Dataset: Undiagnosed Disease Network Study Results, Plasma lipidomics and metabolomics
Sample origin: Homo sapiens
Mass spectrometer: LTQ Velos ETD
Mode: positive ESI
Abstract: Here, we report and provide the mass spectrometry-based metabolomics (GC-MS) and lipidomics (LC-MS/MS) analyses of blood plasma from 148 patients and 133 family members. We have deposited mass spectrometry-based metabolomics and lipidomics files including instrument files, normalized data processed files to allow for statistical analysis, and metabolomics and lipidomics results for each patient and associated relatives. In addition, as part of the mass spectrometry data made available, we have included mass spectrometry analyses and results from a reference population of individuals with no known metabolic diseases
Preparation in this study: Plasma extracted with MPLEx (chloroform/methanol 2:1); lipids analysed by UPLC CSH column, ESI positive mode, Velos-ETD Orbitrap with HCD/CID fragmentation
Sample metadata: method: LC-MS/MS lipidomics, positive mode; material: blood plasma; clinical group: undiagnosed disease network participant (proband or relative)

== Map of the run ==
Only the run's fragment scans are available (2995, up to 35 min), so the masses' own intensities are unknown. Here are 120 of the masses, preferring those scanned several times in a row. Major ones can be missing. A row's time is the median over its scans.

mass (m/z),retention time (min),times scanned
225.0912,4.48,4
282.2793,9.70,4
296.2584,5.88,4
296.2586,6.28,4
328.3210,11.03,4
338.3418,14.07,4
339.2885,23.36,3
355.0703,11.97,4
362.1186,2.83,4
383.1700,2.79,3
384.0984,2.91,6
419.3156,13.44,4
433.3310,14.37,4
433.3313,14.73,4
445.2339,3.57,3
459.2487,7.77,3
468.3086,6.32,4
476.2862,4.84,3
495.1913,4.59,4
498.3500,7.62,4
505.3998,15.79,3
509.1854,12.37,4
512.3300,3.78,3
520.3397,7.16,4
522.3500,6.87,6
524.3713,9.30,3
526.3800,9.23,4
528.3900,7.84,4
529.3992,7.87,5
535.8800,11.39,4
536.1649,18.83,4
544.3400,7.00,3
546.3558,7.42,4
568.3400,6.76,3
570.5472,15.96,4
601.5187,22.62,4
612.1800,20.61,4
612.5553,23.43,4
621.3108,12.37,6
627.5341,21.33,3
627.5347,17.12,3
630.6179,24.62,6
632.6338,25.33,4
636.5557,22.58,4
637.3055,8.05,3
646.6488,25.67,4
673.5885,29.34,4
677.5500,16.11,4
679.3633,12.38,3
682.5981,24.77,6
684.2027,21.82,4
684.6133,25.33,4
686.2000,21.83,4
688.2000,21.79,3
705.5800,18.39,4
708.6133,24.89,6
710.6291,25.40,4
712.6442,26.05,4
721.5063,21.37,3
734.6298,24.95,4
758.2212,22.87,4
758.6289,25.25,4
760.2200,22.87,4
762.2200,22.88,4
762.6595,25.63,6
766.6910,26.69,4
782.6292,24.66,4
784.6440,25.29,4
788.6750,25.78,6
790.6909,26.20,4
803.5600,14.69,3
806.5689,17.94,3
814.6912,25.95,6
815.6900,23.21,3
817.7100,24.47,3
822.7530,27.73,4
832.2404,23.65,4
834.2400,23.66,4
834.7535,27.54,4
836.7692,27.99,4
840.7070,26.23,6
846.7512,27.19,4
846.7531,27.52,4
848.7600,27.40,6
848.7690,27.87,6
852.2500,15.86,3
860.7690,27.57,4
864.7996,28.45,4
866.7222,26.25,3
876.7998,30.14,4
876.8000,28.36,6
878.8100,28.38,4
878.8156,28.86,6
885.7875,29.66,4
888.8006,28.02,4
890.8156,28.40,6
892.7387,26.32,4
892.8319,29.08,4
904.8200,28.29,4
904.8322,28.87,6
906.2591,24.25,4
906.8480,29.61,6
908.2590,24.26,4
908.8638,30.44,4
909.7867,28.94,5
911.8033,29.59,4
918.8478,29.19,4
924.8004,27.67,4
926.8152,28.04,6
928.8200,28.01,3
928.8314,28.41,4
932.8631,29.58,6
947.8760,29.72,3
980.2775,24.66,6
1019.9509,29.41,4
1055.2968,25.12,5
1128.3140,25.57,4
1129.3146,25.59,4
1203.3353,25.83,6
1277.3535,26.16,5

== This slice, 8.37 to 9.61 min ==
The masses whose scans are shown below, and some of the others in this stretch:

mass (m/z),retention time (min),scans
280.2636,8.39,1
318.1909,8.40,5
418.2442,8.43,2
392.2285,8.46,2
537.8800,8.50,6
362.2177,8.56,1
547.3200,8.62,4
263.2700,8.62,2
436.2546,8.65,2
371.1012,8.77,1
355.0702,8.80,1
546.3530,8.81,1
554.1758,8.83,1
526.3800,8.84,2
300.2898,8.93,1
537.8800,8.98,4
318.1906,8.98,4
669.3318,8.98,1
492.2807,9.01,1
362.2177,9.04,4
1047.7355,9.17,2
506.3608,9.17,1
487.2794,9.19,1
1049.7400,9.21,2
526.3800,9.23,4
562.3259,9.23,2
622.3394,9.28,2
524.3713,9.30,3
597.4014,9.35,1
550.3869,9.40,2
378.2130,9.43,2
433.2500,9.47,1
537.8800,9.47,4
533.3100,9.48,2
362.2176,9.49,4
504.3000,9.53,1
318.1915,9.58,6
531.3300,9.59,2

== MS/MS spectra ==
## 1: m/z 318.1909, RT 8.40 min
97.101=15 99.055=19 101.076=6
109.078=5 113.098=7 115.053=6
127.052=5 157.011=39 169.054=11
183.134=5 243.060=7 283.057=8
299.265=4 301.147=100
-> Composition C15H28NO6+; not identified further. This scan alone may not settle the call. Much of the strong signal is not assigned to this ion.

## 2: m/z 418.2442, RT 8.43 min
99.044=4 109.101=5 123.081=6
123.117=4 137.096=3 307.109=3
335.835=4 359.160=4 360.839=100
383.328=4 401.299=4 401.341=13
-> Ion formula probably C20H36NO8+. This scan alone may not settle the call. Much of the strong signal is not assigned to this ion.

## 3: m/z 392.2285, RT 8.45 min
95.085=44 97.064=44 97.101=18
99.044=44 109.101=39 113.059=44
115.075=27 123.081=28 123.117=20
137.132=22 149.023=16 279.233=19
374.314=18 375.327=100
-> Small ions: 137.132 C10H17+, 123.117 C9H15+, 123.081 C8H11O+, 109.101 C8H13+, 97.101 C7H13+, 95.085 C7H11+. No formula scored well. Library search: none.

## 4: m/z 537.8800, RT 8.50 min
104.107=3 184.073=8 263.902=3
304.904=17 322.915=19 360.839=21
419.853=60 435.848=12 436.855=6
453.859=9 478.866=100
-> Reads as inorganic or metal-containing ion. (p = 0.80)

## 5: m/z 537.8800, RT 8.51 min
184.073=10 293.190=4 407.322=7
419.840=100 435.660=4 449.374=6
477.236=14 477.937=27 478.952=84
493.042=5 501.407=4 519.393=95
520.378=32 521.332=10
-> Reads as inorganic or metal-containing ion. This scan alone may not settle the call. (p = 0.78)

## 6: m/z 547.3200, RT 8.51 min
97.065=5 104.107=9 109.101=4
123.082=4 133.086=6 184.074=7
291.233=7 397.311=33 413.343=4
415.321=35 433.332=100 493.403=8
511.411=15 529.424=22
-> Small ions: 133.086 C6H13O3+, 104.107 C5H14NO+. Tentative formulas, best first: C30H47N2O5S+, score 0.16. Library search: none.

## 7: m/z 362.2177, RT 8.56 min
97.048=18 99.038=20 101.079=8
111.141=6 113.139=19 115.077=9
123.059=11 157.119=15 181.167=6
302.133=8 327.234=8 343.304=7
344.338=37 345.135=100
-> Ion formula probably C17H32NO7+. This scan alone may not settle the call.

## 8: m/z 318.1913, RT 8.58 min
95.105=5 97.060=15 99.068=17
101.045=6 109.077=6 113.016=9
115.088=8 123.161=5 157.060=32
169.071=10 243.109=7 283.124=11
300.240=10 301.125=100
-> Composition C15H28NO6+; not identified further. This scan alone may not settle the call. Much of the strong signal is not assigned to this ion.

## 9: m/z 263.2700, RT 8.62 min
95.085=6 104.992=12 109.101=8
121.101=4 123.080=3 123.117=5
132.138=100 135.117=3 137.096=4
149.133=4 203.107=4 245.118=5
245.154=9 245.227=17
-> Ion formula probably C14H35N2O2+. (p = 0.74).
Annotated peaks: m/z 132.138 C7H18NO+ | m/z 123.117 C9H15+ | m/z 121.101 C9H13+ | m/z 109.101 C8H13+ | m/z 95.085 C7H11+

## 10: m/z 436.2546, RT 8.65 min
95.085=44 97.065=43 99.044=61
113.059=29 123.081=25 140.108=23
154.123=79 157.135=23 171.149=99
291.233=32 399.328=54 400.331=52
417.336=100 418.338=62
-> Small ions: 171.149 C9H19N2O+, 154.123 C9H16NO+, 140.108 C8H14NO+, 123.081 C8H11O+, 97.065 C6H9O+, 95.085 C7H11+. No formula scored well. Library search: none.

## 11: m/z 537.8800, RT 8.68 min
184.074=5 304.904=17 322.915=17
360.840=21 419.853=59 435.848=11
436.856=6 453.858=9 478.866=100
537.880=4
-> Reads as inorganic or metal-containing ion. (p = 0.80)

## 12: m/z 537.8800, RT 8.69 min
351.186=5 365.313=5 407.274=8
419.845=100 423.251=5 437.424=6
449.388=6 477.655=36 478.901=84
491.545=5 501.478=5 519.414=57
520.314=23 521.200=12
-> Reads as inorganic or metal-containing ion. This scan alone may not settle the call. (p = 0.78)

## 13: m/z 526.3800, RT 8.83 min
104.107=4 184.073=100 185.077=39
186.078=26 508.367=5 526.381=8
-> Ion formula probably C26H55NO7P+. The selected precursor is its M+2 isotope peak. (p = 0.84)

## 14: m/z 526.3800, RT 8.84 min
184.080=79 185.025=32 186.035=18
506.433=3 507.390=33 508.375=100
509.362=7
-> Ion formula probably C26H55NO7P+. The selected precursor is its M+2 isotope peak.

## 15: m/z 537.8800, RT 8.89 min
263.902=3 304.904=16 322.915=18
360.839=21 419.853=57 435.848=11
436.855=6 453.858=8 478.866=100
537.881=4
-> Reads as inorganic or metal-containing ion. (p = 0.80)

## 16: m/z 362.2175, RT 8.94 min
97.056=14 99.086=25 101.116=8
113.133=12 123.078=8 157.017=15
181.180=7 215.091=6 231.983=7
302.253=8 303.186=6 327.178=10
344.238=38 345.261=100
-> Composition C17H32NO7+; not identified further. This scan alone may not settle the call.

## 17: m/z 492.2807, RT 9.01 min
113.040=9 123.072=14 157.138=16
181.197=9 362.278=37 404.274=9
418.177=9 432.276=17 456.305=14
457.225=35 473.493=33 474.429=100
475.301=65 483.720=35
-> Losses from the precursor: HCl to 456.305. No formula scored well. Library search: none.

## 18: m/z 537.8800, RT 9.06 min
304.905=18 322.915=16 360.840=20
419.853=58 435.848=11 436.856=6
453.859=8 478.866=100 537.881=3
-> Reads as inorganic or metal-containing ion. (p = 0.80)

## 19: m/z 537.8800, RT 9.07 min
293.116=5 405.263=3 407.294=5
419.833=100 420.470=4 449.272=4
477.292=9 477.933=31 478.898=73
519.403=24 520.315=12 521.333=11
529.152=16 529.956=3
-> Ion formula probably C21H10BrKNO5S2+. (p = 0.54)

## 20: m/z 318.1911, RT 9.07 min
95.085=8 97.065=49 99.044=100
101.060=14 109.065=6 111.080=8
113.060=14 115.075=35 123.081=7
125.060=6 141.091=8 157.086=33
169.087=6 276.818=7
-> Likely formula C15H24O6 ([M+NH4]+, ion C15H28NO6+). (p = 0.87).
Annotated peaks: m/z 169.087 C9H13O3+ | m/z 157.086 C8H13O3+ | m/z 141.091 C8H13O2+ | m/z 125.060 C7H9O2+ | m/z 123.081 C8H11O+ | m/z 115.075 C6H11O2+ | m/z 113.060 C6H9O2+ | m/z 111.080 C7H11O+ | m/z 109.065 C7H9O+ | m/z 101.060 C5H9O2+ | m/z 99.044 C5H7O2+ | m/z 97.065 C6H9O+ | m/z 95.085 C7H11+
Ranked candidates for C15H24O6 [M+NH4]+: CC=COC1C(C2COC(C)(C)O2)OC2OC(C)(C)OC21 (11%) | none of these (89%)

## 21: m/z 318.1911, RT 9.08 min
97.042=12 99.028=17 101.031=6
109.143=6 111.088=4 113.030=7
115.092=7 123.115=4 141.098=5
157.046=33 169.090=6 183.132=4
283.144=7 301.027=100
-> Composition C15H28NO6+; not identified further. This scan alone may not settle the call. Much of the strong signal is not assigned to this ion.

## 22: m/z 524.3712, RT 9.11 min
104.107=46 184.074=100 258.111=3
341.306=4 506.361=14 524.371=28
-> [M+H]+ of LPC 18:0, C26H54NO7P (rule-based lipid annotation). Branching and the place of the chain on the backbone are not determined.
Annotated peaks: m/z 524.371 C26H55NO7P+ precursor | m/z 506.361 C26H53NO6P+ loss of H2O | m/z 184.074 C5H15NO4P+ | m/z 104.107 C5H14NO+

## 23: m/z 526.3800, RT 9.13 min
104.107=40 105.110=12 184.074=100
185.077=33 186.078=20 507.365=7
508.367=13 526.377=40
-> Ion formula probably C26H55NO7P+. The selected precursor is its M+2 isotope peak. (p = 0.74)

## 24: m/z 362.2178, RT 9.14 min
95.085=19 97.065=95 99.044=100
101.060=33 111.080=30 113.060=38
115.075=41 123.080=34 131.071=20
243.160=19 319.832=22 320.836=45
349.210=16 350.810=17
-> Likely formula C17H28O7 ([M+NH4]+, ion C17H32NO7+). This scan alone may not settle the call. (p = 0.74).
Annotated peaks: m/z 243.160 C13H23O4+ | m/z 131.071 C6H11O3+ | m/z 123.080 C8H11O+ | m/z 115.075 C6H11O2+ | m/z 113.060 C6H9O2+ | m/z 111.080 C7H11O+ | m/z 101.060 C5H9O2+ | m/z 99.044 C5H7O2+ | m/z 97.065 C6H9O+ | m/z 95.085 C7H11+

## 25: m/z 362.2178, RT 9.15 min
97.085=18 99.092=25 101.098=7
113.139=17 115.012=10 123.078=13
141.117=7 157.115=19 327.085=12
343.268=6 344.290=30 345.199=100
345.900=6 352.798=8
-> Ion formula probably C17H32NO7+. This scan alone may not settle the call.

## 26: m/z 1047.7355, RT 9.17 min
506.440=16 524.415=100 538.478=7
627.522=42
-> Composition C52H109N2O14P2+; not identified further. This scan alone may not settle the call. Much of the strong signal is not assigned to this ion.

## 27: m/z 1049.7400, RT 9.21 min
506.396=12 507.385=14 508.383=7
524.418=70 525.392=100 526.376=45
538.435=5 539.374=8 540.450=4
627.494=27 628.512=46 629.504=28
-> Composition C52H109N2O14P2+; not identified further. The selected precursor is its M+2 isotope peak.

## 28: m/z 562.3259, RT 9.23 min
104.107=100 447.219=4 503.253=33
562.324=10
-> Comes out with scan 22, and the two masses fit one molecule, C26H54NO7P, as [M+H]+ there and [M+K]+ here. Tentatively the lipid LPC 18:0 (C26H54NO7P, [M+K]+). (p = 0.69).
Annotated peaks: m/z 562.324 C26H54KNO7P+ precursor | m/z 503.253 C23H45KO7P+ loss of C3H9N | m/z 104.107 C5H14NO+

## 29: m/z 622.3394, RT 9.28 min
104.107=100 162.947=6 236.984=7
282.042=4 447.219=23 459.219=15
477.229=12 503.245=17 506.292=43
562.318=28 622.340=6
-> Losses from the precursor: C2H4O2 to 562.318. Small ions: 104.107 C5H14NO+. Often a marker: 104.107 (choline); isomers are possible. No formula scored well. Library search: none.

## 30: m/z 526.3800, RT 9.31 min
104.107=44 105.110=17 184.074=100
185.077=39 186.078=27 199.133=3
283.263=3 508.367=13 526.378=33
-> Ion formula probably C26H55NO7P+. The selected precursor is its M+2 isotope peak. (p = 0.82)

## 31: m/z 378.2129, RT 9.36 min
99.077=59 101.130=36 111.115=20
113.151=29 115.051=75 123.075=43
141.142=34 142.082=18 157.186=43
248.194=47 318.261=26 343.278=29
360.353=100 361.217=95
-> No formula scored well. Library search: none.

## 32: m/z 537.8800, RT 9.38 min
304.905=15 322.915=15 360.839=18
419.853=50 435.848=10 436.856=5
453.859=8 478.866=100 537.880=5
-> Reads as inorganic or metal-containing ion. (p = 0.80)

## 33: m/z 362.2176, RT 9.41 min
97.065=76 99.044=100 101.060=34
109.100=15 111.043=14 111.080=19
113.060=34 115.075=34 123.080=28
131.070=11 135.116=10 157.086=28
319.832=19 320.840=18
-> Likely formula C17H28O7 ([M+NH4]+, ion C17H32NO7+). (p = 0.78).
Annotated peaks: m/z 157.086 C8H13O3+ | m/z 131.070 C6H11O3+ | m/z 123.080 C8H11O+ | m/z 115.075 C6H11O2+ | m/z 113.060 C6H9O2+ | m/z 111.080 C7H11O+ | m/z 111.043 C6H7O2+ | m/z 109.100 C8H13+ | m/z 101.060 C5H9O2+ | m/z 99.044 C5H7O2+ | m/z 97.065 C6H9O+

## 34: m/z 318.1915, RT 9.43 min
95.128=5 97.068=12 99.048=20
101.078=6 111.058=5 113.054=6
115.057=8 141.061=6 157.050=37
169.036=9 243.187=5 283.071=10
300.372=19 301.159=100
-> Composition C15H28NO6+; not identified further. This scan alone may not settle the call. Much of the strong signal is not assigned to this ion.

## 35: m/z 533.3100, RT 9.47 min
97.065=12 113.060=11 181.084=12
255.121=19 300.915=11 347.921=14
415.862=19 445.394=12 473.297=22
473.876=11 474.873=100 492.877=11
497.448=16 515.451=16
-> Ion formula probably C30H45O8+. This scan alone may not settle the call.

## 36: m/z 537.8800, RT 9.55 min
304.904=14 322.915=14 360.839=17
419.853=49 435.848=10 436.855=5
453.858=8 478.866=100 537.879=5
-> Reads as inorganic or metal-containing ion. (p = 0.80)

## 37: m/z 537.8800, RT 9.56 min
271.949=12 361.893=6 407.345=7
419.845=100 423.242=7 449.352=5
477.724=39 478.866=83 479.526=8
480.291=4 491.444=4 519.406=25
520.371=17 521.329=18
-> Reads as inorganic or metal-containing ion. This scan alone may not settle the call. (p = 0.78)

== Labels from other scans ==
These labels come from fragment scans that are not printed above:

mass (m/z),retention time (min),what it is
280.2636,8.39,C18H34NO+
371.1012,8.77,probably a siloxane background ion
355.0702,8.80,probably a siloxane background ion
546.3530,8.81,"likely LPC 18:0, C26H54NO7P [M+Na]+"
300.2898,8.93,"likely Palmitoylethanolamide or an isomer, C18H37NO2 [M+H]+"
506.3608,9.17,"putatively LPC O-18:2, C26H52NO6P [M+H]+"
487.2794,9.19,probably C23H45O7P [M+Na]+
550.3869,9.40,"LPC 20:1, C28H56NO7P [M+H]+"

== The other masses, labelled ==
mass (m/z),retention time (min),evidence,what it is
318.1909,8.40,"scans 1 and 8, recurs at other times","probably C15H28NO6+ (the spectrum may be mixed) (perhaps background, or a peak's tail)"
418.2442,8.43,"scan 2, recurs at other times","tentatively C20H36NO8+ (the spectrum may be mixed) (perhaps background, or a peak's tail)"
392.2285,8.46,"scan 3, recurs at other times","unknown (perhaps background, or a peak's tail)"
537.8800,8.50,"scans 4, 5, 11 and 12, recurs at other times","probably an inorganic or metal-containing ion (perhaps background, or a peak's tail)"
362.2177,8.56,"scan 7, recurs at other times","tentatively C17H32NO7+ (perhaps background, or a peak's tail)"
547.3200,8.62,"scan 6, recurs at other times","unknown (perhaps background, or a peak's tail)"
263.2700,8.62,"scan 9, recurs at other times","tentatively C14H35N2O2+ (perhaps background, or a peak's tail)"
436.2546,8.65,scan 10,unknown
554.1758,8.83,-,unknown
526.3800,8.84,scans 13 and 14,perhaps an isotope peak of C26H55NO7P+
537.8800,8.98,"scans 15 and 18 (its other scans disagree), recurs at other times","probably an inorganic or metal-containing ion (perhaps background, or a peak's tail)"
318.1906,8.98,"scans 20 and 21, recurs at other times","probably C15H24O6 [M+NH4]+ (perhaps background, or a peak's tail)"
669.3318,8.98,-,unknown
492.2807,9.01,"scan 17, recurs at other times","unknown (perhaps background, or a peak's tail)"
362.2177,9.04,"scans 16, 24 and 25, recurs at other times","probably C17H28O7 [M+NH4]+ (perhaps background, or a peak's tail)"
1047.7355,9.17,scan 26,probably C52H109N2O14P2+ (the spectrum may be mixed)
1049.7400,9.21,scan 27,perhaps an isotope peak of C52H109N2O14P2+
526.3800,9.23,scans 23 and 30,perhaps an isotope peak of C26H55NO7P+
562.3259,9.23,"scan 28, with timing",probably [M+K]+ of the molecule that gives 524.3713 (LPC 18:0)
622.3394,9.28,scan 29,unknown
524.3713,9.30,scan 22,"LPC 18:0, C26H54NO7P [M+H]+"
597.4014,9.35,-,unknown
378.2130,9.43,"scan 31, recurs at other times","unknown (perhaps background, or a peak's tail)"
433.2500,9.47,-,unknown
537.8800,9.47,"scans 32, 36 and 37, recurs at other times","probably an inorganic or metal-containing ion (perhaps background, or a peak's tail)"
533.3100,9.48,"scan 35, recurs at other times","tentatively C30H45O8+ (perhaps background, or a peak's tail)"
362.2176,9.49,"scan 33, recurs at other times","probably C17H28O7 [M+NH4]+ (perhaps background, or a peak's tail)"
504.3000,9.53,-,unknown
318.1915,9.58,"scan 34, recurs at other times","probably C15H28NO6+ (the spectrum may be mixed) (perhaps background, or a peak's tail)"
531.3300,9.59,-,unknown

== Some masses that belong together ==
- At 9.30 min, 2 masses probably come from one molecule, LPC 18:0 (C26H54NO7P): 524.3713 [M+H]+ and 562.3259 [M+K]+.